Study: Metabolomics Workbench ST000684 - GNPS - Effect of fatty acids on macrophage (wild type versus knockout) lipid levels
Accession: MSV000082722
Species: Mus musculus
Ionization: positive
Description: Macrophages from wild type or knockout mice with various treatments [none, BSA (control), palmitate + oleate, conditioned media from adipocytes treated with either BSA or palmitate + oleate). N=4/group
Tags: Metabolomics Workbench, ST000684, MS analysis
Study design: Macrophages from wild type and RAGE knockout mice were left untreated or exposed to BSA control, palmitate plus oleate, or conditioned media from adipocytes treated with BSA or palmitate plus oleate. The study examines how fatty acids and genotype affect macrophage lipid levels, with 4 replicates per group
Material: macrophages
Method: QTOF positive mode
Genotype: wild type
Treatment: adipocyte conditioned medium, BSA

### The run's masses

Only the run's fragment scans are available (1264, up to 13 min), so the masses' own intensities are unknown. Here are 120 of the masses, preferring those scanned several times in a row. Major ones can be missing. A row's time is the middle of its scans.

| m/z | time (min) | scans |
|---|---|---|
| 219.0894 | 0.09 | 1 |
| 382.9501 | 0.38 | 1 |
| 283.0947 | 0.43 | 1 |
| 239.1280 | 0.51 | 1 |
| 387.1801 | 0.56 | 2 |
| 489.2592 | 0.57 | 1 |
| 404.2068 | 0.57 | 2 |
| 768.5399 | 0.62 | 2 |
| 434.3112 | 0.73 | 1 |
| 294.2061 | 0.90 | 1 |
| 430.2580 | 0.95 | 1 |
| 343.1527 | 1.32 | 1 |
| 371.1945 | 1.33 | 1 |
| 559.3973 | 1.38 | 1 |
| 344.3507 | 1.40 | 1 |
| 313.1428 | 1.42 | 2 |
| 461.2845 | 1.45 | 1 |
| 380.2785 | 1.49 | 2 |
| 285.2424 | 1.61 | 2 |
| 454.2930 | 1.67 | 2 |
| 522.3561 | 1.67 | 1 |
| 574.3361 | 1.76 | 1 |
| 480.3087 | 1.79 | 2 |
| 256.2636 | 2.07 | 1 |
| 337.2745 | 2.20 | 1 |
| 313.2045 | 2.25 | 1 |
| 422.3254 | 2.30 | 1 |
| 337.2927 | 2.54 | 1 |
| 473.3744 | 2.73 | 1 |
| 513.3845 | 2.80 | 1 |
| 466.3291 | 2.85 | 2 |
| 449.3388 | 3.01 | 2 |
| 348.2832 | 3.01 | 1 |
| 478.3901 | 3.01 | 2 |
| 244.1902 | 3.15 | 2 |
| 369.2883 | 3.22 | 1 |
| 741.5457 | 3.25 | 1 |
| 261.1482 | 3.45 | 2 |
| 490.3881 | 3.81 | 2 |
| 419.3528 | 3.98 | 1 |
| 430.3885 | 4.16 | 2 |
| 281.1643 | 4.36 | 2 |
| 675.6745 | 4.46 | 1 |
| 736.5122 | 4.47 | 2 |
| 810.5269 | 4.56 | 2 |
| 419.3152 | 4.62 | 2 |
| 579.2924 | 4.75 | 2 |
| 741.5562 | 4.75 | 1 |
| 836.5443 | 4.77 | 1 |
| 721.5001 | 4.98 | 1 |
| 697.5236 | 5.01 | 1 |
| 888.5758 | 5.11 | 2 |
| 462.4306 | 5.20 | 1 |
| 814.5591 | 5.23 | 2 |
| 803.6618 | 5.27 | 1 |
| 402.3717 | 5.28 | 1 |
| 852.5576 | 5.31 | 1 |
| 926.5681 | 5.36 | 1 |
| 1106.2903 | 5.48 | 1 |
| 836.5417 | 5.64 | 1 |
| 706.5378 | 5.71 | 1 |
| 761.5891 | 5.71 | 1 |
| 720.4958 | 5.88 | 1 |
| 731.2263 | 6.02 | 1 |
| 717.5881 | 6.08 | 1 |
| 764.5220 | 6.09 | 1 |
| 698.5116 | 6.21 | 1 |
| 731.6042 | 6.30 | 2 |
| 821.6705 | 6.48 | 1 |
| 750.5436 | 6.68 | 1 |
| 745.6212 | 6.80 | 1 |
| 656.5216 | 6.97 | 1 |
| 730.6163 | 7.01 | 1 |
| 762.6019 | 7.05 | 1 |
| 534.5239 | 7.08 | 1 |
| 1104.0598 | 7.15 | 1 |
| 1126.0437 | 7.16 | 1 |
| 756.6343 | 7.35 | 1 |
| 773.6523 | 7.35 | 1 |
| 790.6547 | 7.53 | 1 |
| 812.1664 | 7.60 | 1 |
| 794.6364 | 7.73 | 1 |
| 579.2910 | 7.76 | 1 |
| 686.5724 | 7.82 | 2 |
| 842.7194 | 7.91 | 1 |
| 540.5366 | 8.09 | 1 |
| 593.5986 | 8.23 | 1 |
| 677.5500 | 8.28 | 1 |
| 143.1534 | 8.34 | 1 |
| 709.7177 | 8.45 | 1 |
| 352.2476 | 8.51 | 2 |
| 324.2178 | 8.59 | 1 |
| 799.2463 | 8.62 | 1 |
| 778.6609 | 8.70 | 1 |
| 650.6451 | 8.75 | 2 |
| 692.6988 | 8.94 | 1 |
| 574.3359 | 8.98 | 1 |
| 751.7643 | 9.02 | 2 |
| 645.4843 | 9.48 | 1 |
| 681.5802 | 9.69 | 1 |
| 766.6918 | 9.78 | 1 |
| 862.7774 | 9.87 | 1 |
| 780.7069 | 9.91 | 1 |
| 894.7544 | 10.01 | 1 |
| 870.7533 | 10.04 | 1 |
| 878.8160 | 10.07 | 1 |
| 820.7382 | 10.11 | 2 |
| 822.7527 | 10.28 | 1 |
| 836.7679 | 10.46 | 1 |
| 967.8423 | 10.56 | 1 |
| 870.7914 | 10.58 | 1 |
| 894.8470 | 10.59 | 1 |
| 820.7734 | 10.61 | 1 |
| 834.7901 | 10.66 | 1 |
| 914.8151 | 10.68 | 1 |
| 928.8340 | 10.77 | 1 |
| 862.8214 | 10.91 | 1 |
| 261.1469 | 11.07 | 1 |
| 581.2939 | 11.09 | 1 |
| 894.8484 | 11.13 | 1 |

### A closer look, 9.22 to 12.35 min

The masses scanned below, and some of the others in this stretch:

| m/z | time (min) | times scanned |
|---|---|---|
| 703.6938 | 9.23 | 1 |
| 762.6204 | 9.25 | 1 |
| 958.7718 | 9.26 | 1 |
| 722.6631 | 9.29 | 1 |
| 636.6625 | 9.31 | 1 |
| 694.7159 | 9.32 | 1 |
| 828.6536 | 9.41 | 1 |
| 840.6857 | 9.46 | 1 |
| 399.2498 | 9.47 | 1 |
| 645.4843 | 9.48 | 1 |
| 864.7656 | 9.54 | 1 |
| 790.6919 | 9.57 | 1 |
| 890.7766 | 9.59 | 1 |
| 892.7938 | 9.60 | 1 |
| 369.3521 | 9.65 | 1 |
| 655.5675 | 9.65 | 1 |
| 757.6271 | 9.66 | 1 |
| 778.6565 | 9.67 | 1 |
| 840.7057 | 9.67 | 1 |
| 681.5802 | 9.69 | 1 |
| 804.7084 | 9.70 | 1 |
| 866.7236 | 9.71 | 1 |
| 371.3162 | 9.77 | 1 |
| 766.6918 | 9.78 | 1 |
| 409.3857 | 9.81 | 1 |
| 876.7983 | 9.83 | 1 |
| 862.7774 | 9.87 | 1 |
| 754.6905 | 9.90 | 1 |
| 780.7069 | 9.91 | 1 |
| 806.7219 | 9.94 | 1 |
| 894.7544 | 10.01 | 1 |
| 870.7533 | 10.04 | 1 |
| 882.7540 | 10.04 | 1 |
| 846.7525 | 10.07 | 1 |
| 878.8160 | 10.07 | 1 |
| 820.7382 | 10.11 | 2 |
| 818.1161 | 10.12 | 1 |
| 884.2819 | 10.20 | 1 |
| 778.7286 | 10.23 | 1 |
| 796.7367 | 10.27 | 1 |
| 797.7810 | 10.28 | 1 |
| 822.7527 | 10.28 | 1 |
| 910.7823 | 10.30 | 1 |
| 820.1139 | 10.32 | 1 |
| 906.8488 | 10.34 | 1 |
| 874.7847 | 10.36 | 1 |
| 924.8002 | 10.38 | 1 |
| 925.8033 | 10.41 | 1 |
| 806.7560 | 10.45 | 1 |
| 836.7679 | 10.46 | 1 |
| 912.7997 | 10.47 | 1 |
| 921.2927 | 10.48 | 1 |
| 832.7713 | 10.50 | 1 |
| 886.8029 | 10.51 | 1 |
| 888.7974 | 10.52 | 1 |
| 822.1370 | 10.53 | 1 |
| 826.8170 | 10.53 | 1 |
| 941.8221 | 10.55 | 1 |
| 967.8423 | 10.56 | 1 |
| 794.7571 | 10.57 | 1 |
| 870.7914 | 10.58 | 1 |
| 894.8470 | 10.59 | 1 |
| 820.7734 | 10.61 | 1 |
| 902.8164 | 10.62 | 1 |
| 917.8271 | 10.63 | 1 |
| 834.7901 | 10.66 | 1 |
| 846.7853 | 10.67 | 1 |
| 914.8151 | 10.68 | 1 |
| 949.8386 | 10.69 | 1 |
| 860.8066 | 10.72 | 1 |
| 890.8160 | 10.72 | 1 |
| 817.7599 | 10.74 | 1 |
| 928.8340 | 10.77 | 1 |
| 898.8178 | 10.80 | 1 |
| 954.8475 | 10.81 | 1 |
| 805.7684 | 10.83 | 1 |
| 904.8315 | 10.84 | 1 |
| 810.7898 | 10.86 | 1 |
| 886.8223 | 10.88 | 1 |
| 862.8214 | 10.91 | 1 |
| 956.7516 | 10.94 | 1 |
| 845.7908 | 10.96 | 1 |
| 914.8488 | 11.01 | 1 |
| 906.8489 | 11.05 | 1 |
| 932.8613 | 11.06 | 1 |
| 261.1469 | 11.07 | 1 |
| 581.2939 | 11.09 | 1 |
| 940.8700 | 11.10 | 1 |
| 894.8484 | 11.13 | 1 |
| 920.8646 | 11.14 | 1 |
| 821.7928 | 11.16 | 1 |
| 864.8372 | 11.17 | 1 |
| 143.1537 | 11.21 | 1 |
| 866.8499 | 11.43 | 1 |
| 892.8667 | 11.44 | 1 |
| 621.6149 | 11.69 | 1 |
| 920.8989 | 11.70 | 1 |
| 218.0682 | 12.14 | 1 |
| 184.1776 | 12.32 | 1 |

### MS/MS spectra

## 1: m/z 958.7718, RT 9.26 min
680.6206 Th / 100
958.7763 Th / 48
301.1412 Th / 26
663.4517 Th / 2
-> Best ion formula, uncertain: C56H105NNaO9+. This ion alone may not settle the call.
Peaks: m/z 958.7763 C56H105NNaO9+ precursor | m/z 680.6206 C42H82NO5+

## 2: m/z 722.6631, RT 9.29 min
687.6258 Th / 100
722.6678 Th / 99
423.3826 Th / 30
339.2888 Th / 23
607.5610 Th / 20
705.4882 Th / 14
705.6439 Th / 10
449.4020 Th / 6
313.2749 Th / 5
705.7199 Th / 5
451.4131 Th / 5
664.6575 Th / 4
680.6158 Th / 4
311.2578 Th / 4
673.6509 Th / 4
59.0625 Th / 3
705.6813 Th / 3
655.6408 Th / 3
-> DG 18:1_24:1, C45H84O5, [M+NH4]+; diacylglycerol by its class-specific fragments.
Peaks: m/z 722.6678 C45H88NO5+ precursor | m/z 687.6258 C45H83O4+ loss of H2O + NH3 | m/z 680.6158 C42H82NO5+ loss of C3H6 | m/z 664.6575 C43H86NO3+ loss of C2H2O2 | m/z 451.4131 C29H55O3+ | m/z 423.3826 C27H51O3+ | m/z 339.2888 C21H39O3+ | m/z 313.2749 C19H37O3+ | m/z 311.2578 C19H35O3+

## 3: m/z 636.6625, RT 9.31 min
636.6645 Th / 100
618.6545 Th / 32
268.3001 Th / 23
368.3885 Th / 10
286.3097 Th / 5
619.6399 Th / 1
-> Ion formula C42H86NO2+; adduct and structure open.
Peaks: m/z 636.6645 C42H86NO2+ precursor | m/z 618.6545 C42H84NO+ loss of H2O | m/z 368.3885 C24H50NO+ | m/z 286.3097 C18H40NO+ | m/z 268.3001 C18H38N+

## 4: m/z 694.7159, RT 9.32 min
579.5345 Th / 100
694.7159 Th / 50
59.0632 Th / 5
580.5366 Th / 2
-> Reads as inorganic or metal-containing ion.

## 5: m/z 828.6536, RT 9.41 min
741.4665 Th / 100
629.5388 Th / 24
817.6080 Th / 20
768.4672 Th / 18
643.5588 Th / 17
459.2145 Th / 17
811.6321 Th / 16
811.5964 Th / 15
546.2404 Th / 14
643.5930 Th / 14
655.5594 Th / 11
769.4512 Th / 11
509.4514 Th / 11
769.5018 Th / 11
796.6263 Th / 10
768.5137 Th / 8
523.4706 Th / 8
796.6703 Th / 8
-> Precursor loses CH4O to 796.6263.

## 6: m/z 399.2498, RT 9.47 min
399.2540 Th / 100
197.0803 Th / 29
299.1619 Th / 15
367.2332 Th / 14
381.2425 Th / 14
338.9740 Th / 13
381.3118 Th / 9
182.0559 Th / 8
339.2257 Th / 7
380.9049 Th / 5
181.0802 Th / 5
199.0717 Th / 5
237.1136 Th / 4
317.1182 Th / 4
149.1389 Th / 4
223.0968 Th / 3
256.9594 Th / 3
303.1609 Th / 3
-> Ranked ion formulas (unconfirmed): C19H32N6NaO2+, score 0.29. By mass alone: 149.1389 C5H17N4O+.

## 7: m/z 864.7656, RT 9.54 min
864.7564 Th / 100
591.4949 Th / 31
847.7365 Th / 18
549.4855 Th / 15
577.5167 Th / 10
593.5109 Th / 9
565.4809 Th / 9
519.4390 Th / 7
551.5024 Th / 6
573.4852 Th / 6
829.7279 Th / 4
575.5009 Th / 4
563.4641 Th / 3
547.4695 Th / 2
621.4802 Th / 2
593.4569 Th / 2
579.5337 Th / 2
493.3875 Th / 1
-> Precursor loses NH3 to 847.7365, H2O + NH3 to 829.7279.

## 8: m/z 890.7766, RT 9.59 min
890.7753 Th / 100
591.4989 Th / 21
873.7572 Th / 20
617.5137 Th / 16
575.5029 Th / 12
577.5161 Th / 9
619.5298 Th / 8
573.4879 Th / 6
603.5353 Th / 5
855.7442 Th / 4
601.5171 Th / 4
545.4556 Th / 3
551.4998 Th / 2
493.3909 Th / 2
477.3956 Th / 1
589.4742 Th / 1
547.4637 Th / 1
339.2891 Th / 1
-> Best ion formula, uncertain: C55H104NO7+.
Peaks: m/z 890.7753 C55H104NO7+ precursor | m/z 873.7572 C55H101O7+ loss of NH3 | m/z 855.7442 C55H99O6+ loss of H2O + NH3 | m/z 619.5298 C39H71O5+ | m/z 617.5137 C39H69O5+ | m/z 603.5353 C39H71O4+ | m/z 601.5171 C39H69O4+ | m/z 591.4989 C37H67O5+ | m/z 577.5161 C37H69O4+ | m/z 575.5029 C37H67O4+ | m/z 573.4879 C37H65O4+ | m/z 551.4998 C35H67O4+ | m/z 545.4556 C35H61O4+ | m/z 493.3909 C30H53O5+

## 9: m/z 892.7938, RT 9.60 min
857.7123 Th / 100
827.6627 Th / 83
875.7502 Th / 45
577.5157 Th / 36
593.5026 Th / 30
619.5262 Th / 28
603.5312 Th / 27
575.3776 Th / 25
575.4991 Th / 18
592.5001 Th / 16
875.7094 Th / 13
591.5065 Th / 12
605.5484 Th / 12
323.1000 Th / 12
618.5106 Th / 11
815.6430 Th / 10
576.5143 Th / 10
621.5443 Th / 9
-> Ion formula C55H106NO7+; adduct and structure open. A better scan would help confirm this.

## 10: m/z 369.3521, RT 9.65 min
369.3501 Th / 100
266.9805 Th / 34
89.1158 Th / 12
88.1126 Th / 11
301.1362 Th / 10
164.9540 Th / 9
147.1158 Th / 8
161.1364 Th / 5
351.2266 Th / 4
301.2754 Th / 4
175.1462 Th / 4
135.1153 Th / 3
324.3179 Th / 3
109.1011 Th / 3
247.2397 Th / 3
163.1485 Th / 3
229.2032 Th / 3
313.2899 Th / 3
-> By mass alone: 163.1485 C12H19+, 109.1011 C8H13+, 88.1126 C5H14N+.

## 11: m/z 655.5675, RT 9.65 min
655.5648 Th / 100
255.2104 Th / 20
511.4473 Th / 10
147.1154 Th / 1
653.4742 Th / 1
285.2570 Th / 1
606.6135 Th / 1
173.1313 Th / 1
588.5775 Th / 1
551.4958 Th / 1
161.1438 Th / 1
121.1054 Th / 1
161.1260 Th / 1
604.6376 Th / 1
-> Ion formula C43H75O4+; adduct and structure open.
Peaks: m/z 655.5648 C43H75O4+ precursor | m/z 511.4473 C35H59O2+ | m/z 285.2570 C21H33+ | m/z 255.2104 C19H27+ | m/z 173.1313 C13H17+

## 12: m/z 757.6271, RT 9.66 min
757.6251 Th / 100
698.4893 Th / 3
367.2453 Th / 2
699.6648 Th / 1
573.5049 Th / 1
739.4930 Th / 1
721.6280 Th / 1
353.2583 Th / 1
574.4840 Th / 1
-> Ion formula C46H86NaO6+; adduct and structure open. This ion alone may not settle the call.

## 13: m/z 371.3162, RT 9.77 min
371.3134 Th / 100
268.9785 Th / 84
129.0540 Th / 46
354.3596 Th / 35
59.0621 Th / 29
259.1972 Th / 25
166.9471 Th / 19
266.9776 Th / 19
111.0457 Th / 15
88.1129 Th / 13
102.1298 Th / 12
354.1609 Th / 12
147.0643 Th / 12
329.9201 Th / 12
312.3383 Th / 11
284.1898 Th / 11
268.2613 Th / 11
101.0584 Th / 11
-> Best ion formula, uncertain: C22H43O4+. This spectrum alone may not be enough to confirm it.

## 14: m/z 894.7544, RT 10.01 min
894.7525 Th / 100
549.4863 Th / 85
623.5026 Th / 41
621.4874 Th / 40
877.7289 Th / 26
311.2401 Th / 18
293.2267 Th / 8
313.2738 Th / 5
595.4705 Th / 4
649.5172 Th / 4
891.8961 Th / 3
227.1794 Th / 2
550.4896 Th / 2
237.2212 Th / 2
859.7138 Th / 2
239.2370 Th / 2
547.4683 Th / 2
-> [M+NH4]+ of TG 54:7, C57H96O6 (rule-based lipid annotation).
Peaks: m/z 894.7525 C57H100NO6+ precursor | m/z 877.7289 C57H97O6+ loss of NH3 | m/z 649.5172 C43H69O4+ | m/z 623.5026 C41H67O4+ | m/z 621.4874 C41H65O4+ | m/z 595.4705 C39H63O4+ | m/z 549.4863 C35H65O4+ | m/z 313.2738 C19H37O3+ | m/z 293.2267 C22H29+

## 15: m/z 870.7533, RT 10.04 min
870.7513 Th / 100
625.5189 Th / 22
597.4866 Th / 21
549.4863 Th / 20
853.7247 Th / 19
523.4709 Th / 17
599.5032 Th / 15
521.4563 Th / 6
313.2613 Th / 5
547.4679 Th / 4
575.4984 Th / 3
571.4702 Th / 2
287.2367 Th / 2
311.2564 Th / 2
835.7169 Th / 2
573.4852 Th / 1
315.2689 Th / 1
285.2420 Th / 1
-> Ion formula C55H100NO6+; adduct and structure open. Likely class: Glycerolipids.
Peaks: m/z 870.7513 C55H100NO6+ precursor | m/z 853.7247 C55H97O6+ loss of NH3 | m/z 835.7169 C55H95O5+ loss of H2O + NH3 | m/z 625.5189 C41H69O4+ | m/z 599.5032 C39H67O4+ | m/z 597.4866 C39H65O4+ | m/z 573.4852 C37H65O4+ | m/z 571.4702 C37H63O4+ | m/z 549.4863 C35H65O4+ | m/z 547.4679 C35H63O4+ | m/z 523.4709 C33H63O4+ | m/z 521.4563 C33H61O4+ | m/z 315.2689 C22H35O+ | m/z 311.2564 C19H35O3+ | m/z 287.2367 C20H31O+ | m/z 285.2420 C17H33O3+

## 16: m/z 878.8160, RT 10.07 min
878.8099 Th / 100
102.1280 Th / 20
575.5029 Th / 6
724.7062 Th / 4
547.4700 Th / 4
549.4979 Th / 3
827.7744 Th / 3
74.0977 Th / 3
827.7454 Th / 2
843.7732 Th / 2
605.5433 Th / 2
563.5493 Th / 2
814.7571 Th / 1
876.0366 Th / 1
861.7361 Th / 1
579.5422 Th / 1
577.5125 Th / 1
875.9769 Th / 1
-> Ion formula C55H108NO6+; adduct and structure open. Likely class: Glycerolipids.
Peaks: m/z 878.8099 C55H108NO6+ precursor | m/z 827.7744 C54H101NO4+•

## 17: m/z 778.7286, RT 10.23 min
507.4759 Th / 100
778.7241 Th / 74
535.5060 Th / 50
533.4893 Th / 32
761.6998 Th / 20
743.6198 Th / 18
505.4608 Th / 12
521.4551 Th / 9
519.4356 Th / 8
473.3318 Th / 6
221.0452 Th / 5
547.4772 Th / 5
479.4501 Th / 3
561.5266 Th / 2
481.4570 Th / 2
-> C49H96NO5+; most likely C49H92O5 as [M+NH4]+. No structure assigned. Likely class: Glycerolipids.
Peaks: m/z 778.7241 C49H96NO5+ precursor | m/z 761.6998 C49H93O5+ loss of NH3 | m/z 535.5060 C35H67O3+ | m/z 533.4893 C35H65O3+ | m/z 521.4551 C33H61O4+ | m/z 507.4759 C33H63O3+ | m/z 505.4608 C33H61O3+

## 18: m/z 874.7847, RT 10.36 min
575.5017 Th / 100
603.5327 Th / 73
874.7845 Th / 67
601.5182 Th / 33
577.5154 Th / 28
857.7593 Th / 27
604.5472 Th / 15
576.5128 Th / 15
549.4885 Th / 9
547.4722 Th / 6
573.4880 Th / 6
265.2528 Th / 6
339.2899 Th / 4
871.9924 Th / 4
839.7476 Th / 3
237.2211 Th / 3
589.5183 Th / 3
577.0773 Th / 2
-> Lipid: TG 52:3 (C55H100O6, [M+NH4]+). Sum composition; the individual chains are not resolved.
Peaks: m/z 874.7845 C55H104NO6+ precursor | m/z 857.7593 C55H101O6+ loss of NH3 | m/z 604.5472 C35H74NO6+ | m/z 603.5327 C39H71O4+ | m/z 601.5182 C39H69O4+ | m/z 577.5154 C37H69O4+ | m/z 576.5128 C37H68O4+• | m/z 575.5017 C37H67O4+ | m/z 573.4880 C37H65O4+ | m/z 549.4885 C35H65O4+ | m/z 547.4722 C35H63O4+ | m/z 339.2899 C21H39O3+ | m/z 265.2528 C18H33O+

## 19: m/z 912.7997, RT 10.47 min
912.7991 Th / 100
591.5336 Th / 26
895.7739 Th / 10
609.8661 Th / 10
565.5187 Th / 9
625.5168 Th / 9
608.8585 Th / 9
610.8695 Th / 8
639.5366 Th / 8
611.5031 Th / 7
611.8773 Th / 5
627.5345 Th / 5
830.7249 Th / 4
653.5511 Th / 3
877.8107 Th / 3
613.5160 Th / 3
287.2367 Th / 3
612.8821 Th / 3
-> Level 3: TG 55:5 | C58H102O6 | [M+NH4]+. Only the total of carbons and double bonds is known.
Peaks: m/z 912.7991 C58H106NO6+ precursor | m/z 895.7739 C58H103O6+ loss of NH3 | m/z 830.7249 C52H96NO6+ loss of C6H10 | m/z 653.5511 C43H73O4+ | m/z 639.5366 C42H71O4+ | m/z 627.5345 C41H71O4+ | m/z 625.5168 C41H69O4+ | m/z 613.5160 C40H69O4+ | m/z 611.5031 C40H67O4+ | m/z 591.5336 C38H71O4+ | m/z 565.5187 C36H69O4+ | m/z 287.2367 C20H31O+

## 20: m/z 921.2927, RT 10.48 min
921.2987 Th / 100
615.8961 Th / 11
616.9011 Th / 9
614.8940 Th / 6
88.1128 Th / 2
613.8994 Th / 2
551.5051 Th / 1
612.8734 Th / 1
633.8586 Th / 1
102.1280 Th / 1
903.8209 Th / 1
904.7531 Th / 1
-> By mass alone: 102.1280 C6H16N+, 88.1128 C5H14N+.

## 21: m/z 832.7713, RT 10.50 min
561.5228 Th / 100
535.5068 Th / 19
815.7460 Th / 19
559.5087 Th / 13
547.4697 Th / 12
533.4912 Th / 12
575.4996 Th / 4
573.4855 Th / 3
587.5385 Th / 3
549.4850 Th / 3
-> Best ion formula, uncertain: C53H102NO5+.
Peaks: m/z 815.7460 C53H99O5+ loss of NH3 | m/z 575.4996 C37H67O4+ | m/z 561.5228 C37H69O3+ | m/z 559.5087 C37H67O3+ | m/z 547.4697 C35H63O4+ | m/z 535.5068 C35H67O3+ | m/z 533.4912 C35H65O3+

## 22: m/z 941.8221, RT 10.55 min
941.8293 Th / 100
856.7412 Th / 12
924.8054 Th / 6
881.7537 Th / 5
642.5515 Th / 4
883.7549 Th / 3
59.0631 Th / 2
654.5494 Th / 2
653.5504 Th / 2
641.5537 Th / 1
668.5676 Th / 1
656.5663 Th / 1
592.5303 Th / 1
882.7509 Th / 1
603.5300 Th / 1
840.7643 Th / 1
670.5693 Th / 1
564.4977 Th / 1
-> Best ion formula, uncertain: C59H109N2O6+. This ion alone may not settle the call.
Peaks: m/z 941.8293 C59H109N2O6+ precursor | m/z 924.8054 C59H106NO6+ loss of NH3 | m/z 882.7509 C56H100NO6+ loss of C3H9N | m/z 881.7537 C57H101O6+ loss of C2H8N2 | m/z 856.7412 C54H98NO6+ loss of C5H11N | m/z 653.5504 C43H73O4+ | m/z 641.5537 C42H73O4+ | m/z 592.5303 C37H70NO4+ | m/z 564.4977 C35H66NO4+

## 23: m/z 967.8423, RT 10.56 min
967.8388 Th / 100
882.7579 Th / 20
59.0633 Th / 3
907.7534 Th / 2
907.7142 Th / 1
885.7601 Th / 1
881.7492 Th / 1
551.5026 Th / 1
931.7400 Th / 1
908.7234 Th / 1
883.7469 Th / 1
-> Ion formula C61H111N2O6+; adduct and structure open. This ion alone may not settle the call.
Peaks: m/z 967.8388 C61H111N2O6+ precursor | m/z 885.7601 C55H101N2O6+ loss of C6H10 | m/z 882.7579 C56H100NO6+ loss of C5H11N

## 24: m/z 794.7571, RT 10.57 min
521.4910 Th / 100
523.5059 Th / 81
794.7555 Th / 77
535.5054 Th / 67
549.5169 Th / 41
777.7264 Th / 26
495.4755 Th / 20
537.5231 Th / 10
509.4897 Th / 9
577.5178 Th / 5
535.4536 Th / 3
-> C50H100NO5+; most likely C50H96O5 as [M+NH4]+. No structure assigned. Likely class: Glycerolipids.
Peaks: m/z 794.7555 C50H100NO5+ precursor | m/z 537.5231 C35H69O3+ | m/z 535.5054 C35H67O3+ | m/z 523.5059 C34H67O3+ | m/z 521.4910 C34H65O3+ | m/z 509.4897 C33H65O3+ | m/z 495.4755 C32H63O3+

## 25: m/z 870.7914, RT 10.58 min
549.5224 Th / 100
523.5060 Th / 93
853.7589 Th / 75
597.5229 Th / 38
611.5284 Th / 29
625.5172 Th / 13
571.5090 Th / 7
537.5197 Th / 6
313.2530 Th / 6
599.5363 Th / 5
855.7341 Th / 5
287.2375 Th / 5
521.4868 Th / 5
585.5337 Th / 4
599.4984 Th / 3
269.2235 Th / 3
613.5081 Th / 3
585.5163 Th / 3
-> Ion formula C56H104NO5+; adduct and structure open. Likely class: Glycerolipids.
Peaks: m/z 853.7589 C56H101O5+ loss of NH3 | m/z 611.5284 C40H69NO3+• | m/z 599.5363 C40H71O3+ | m/z 597.5229 C40H69O3+ | m/z 571.5090 C38H67O3+ | m/z 549.5224 C36H69O3+ | m/z 523.5060 C34H67O3+ | m/z 313.2530 C22H33O+ | m/z 287.2375 C20H31O+

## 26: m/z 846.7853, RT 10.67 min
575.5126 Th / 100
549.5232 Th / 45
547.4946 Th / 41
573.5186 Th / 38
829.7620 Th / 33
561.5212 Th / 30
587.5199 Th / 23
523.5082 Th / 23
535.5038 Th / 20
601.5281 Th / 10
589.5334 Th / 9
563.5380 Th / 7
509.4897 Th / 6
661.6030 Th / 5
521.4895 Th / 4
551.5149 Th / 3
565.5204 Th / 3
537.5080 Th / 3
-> Best ion formula, uncertain: C54H104NO5+.

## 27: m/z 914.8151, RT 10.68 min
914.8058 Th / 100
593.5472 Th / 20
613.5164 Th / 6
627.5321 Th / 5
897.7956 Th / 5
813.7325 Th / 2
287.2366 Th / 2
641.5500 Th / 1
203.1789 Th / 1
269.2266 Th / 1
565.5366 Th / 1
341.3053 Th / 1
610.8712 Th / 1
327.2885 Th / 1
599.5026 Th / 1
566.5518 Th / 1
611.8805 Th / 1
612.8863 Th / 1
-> [M+NH4]+ of TG 55:4, C58H104O6 (rule-based lipid annotation).
Peaks: m/z 914.8058 C58H108NO6+ precursor | m/z 813.7325 C53H97O5+ | m/z 641.5500 C42H73O4+ | m/z 627.5321 C41H71O4+ | m/z 613.5164 C40H69O4+ | m/z 599.5026 C39H67O4+ | m/z 593.5472 C38H73O4+ | m/z 565.5366 C40H69O+ | m/z 341.3053 C21H41O3+ | m/z 327.2885 C20H39O3+ | m/z 287.2366 C20H31O+ | m/z 269.2266 C20H29+ | m/z 203.1789 C15H23+

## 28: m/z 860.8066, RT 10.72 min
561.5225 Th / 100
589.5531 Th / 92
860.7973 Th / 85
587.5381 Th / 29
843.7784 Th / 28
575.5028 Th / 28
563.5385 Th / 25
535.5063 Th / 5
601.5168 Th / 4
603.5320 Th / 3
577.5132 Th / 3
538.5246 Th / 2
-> [M+NH4]+ of C55H102O5. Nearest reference: TG O-52:3; the fit is partial. Class: ether triacylglycerol.
Peaks: m/z 860.7973 C55H106NO5+ precursor | m/z 843.7784 C55H103O5+ loss of NH3 | m/z 589.5531 C39H73O3+ | m/z 563.5385 C37H71O3+ | m/z 561.5225 C37H69O3+ | m/z 535.5063 C35H67O3+

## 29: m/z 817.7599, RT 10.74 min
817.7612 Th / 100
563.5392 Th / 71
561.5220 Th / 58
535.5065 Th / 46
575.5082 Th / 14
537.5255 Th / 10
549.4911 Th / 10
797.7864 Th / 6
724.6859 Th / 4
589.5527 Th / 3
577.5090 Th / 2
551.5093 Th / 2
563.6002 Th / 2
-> Best ion formula, uncertain: C53H101O5+.
Peaks: m/z 817.7612 C53H101O5+ precursor | m/z 563.5392 C37H71O3+ | m/z 561.5220 C37H69O3+ | m/z 537.5255 C35H69O3+ | m/z 535.5065 C35H67O3+

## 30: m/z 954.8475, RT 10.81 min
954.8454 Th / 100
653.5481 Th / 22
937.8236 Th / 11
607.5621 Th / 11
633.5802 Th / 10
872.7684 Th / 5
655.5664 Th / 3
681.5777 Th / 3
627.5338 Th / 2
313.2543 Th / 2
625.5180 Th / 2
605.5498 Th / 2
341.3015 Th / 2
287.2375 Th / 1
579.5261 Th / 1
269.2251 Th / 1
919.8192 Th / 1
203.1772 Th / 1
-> Ion formula C61H112NO6+; adduct and structure open.
Peaks: m/z 954.8454 C61H112NO6+ precursor | m/z 937.8236 C61H109O6+ loss of NH3 | m/z 872.7684 C55H102NO6+ loss of C6H10 | m/z 681.5777 C45H77O4+ | m/z 655.5664 C43H75O4+ | m/z 653.5481 C43H73O4+ | m/z 633.5802 C41H77O4+ | m/z 627.5338 C41H71O4+ | m/z 625.5180 C41H69O4+ | m/z 607.5621 C39H75O4+ | m/z 605.5498 C39H73O4+ | m/z 287.2375 C20H31O+

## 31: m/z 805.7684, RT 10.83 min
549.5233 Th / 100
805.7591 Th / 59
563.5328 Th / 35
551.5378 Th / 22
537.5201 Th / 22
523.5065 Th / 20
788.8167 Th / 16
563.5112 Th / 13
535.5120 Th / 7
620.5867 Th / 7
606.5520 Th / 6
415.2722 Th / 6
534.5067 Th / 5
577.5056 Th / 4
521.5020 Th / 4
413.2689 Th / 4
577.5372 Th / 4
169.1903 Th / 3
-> Best ion formula, uncertain: C52H101O5+. This ion alone may not settle the call.
Peaks: m/z 805.7591 C52H101O5+ precursor | m/z 551.5378 C36H71O3+ | m/z 549.5233 C36H69O3+ | m/z 537.5201 C35H69O3+ | m/z 523.5065 C34H67O3+

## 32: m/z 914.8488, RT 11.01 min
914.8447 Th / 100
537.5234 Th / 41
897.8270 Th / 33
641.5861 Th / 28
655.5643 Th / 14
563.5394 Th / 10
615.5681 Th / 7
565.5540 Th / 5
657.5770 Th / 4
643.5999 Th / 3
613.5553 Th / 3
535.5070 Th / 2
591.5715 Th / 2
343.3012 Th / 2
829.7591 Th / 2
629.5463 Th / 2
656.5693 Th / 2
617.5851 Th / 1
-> [M+NH4]+ of C59H108O5. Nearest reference: TG O-56:4; the fit is partial. (ether triacylglycerol).
Peaks: m/z 914.8447 C59H112NO5+ precursor | m/z 897.8270 C59H109O5+ loss of NH3 | m/z 657.5770 C43H77O4+ | m/z 643.5999 C43H79O3+ | m/z 641.5861 C43H77O3+ | m/z 615.5681 C41H75O3+ | m/z 613.5553 C41H73O3+ | m/z 591.5715 C39H75O3+ | m/z 565.5540 C37H73O3+ | m/z 563.5394 C37H71O3+ | m/z 537.5234 C35H69O3+ | m/z 343.3012 C24H39O+

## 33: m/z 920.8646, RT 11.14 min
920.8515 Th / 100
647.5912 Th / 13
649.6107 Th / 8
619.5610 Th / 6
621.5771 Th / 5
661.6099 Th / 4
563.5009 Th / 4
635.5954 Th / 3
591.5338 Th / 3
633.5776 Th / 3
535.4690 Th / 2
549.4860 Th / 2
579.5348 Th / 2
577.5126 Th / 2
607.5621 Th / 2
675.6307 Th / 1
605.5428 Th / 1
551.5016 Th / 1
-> Level 3: TG 55:1 | C58H110O6 | [M+NH4]+.
Peaks: m/z 675.6307 C44H83O4+ | m/z 661.6099 C43H81O4+ | m/z 649.6107 C42H81O4+ | m/z 635.5954 C41H79O4+ | m/z 633.5776 C41H77O4+ | m/z 621.5771 C40H77O4+ | m/z 607.5621 C39H75O4+ | m/z 591.5338 C38H71O4+ | m/z 579.5348 C37H71O4+ | m/z 563.5009 C36H67O4+ | m/z 551.5016 C35H67O4+ | m/z 549.4860 C35H65O4+ | m/z 535.4690 C34H63O4+

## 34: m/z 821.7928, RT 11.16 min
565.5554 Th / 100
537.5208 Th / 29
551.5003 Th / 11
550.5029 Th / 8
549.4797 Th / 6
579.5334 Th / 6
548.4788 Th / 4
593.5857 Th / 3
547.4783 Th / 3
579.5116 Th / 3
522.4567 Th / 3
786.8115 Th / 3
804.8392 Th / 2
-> Best ion formula, uncertain: C53H105O5+.
Peaks: m/z 579.5334 C37H71O4+ | m/z 565.5554 C37H73O3+ | m/z 551.5003 C35H67O4+ | m/z 537.5208 C35H69O3+

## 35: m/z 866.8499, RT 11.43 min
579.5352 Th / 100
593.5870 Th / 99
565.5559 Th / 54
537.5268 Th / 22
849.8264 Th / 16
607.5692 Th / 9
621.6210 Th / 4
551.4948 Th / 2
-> Ion formula C55H112NO5+; adduct and structure open. Likely class: Glycerolipids.
Peaks: m/z 849.8264 C55H109O5+ loss of NH3 | m/z 593.5870 C39H77O3+ | m/z 565.5559 C37H73O3+ | m/z 537.5268 C35H69O3+

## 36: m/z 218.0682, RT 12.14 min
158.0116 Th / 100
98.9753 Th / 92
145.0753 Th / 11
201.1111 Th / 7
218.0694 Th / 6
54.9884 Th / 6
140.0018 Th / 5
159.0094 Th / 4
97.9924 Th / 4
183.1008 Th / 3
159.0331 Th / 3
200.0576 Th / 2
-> Reads as calcium adduct ion (CaC5H17NO4Na+).

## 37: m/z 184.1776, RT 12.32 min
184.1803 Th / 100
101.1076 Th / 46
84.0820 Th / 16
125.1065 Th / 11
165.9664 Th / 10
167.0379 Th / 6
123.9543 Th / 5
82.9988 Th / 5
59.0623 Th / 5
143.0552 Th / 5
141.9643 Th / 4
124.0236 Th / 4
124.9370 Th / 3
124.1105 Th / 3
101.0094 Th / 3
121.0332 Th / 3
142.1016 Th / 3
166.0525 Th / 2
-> Unassigned.

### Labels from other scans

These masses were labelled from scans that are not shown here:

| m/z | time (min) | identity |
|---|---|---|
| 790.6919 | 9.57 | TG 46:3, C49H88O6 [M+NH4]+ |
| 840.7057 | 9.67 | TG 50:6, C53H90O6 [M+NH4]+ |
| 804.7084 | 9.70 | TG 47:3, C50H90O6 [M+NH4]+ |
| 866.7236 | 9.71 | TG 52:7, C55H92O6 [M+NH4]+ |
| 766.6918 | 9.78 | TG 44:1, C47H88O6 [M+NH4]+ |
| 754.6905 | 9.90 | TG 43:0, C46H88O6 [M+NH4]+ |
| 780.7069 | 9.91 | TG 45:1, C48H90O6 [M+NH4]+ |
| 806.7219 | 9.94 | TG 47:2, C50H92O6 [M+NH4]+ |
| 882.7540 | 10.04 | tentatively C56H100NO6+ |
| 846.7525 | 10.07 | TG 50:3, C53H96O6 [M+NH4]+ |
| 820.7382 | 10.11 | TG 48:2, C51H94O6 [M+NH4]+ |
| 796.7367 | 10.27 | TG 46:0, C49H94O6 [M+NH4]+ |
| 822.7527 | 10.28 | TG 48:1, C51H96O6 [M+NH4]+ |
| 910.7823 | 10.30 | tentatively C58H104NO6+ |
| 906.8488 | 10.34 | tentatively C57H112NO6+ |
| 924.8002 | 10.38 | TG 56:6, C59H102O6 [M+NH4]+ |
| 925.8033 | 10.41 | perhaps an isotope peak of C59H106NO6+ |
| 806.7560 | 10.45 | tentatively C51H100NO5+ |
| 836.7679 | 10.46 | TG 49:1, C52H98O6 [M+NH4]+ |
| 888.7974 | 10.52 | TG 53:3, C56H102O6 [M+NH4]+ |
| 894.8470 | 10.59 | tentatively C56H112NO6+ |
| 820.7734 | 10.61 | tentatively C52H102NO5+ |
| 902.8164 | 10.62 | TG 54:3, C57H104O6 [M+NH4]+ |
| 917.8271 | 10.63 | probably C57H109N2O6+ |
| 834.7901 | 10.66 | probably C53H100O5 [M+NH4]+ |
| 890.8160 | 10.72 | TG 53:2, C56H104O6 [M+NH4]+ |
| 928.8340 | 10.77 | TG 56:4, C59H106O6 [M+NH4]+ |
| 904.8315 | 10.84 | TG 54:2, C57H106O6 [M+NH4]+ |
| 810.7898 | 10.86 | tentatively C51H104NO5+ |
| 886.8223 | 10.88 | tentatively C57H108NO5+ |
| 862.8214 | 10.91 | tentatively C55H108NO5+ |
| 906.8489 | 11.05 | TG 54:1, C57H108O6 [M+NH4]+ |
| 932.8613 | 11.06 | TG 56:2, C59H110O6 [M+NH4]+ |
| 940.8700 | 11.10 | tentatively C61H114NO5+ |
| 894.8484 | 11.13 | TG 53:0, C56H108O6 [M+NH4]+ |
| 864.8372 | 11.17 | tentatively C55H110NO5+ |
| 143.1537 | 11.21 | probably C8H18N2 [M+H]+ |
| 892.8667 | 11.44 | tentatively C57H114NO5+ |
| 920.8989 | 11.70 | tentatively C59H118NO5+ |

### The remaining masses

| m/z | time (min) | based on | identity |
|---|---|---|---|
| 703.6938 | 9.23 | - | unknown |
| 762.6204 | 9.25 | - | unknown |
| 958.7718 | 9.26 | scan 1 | tentatively C56H105NNaO9+ |
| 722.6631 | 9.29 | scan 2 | DG 18:1_24:1, C45H84O5 [M+NH4]+ |
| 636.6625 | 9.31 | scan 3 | C42H86NO2+ |
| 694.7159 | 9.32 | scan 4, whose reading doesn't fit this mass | unknown |
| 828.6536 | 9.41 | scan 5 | unknown |
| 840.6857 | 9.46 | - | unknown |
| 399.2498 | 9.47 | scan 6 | unknown |
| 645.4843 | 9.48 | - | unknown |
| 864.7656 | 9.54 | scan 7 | unknown |
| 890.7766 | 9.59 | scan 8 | tentatively C55H104NO7+ |
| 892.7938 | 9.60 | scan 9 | probably C55H106NO7+ |
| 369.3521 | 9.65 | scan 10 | unknown |
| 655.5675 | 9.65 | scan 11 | C43H75O4+ |
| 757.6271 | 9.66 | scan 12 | probably C46H86NaO6+ |
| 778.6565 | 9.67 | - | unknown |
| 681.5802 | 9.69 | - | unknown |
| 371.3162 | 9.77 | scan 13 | tentatively C22H43O4+ |
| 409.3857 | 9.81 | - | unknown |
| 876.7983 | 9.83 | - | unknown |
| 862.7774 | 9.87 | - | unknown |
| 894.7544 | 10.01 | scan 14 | TG 54:7, C57H96O6 [M+NH4]+ |
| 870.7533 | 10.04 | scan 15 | C55H100NO6+ |
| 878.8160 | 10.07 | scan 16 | C55H108NO6+ |
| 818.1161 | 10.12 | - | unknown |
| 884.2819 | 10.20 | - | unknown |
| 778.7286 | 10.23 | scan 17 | probably C49H92O5 [M+NH4]+ |
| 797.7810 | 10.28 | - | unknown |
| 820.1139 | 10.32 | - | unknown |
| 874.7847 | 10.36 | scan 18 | TG 52:3, C55H100O6 [M+NH4]+ |
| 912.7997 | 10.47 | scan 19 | TG 55:5, C58H102O6 [M+NH4]+ |
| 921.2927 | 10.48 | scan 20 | unknown |
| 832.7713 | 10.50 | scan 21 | tentatively C53H102NO5+ |
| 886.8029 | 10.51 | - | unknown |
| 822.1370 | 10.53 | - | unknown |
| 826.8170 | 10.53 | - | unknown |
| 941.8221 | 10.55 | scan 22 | tentatively C59H109N2O6+ |
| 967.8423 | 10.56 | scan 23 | probably C61H111N2O6+ |
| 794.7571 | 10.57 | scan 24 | probably C50H96O5 [M+NH4]+ |
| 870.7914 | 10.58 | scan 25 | C56H104NO5+ |
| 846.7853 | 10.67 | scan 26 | tentatively C54H104NO5+ |
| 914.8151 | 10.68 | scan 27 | TG 55:4, C58H104O6 [M+NH4]+ |
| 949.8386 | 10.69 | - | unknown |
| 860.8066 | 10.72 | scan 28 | tentatively TG O-52:3 or an isomer, C55H102O5 [M+NH4]+ |
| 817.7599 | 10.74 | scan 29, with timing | probably [M+H]+ of the molecule that gives 834.7901 (C53H100O5) |
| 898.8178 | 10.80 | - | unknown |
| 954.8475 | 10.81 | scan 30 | C61H112NO6+ |
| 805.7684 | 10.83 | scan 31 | tentatively C52H101O5+ |
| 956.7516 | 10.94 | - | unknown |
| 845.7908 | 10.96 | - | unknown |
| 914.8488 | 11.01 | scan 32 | tentatively TG O-56:4 or an isomer, C59H108O5 [M+NH4]+ |
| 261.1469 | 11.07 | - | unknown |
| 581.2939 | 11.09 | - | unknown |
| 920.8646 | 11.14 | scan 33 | TG 55:1, C58H110O6 [M+NH4]+ |
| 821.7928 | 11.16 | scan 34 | tentatively C53H105O5+ |
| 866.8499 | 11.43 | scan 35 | C55H112NO5+ |
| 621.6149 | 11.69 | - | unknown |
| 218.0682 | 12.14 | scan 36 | probably a calcium adduct ion |
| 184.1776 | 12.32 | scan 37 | unknown |

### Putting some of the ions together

- At 10.66 min, 2 masses probably come from one molecule, C53H100O5: 834.7901 [M+NH4]+ and 817.7599 [M+H]+.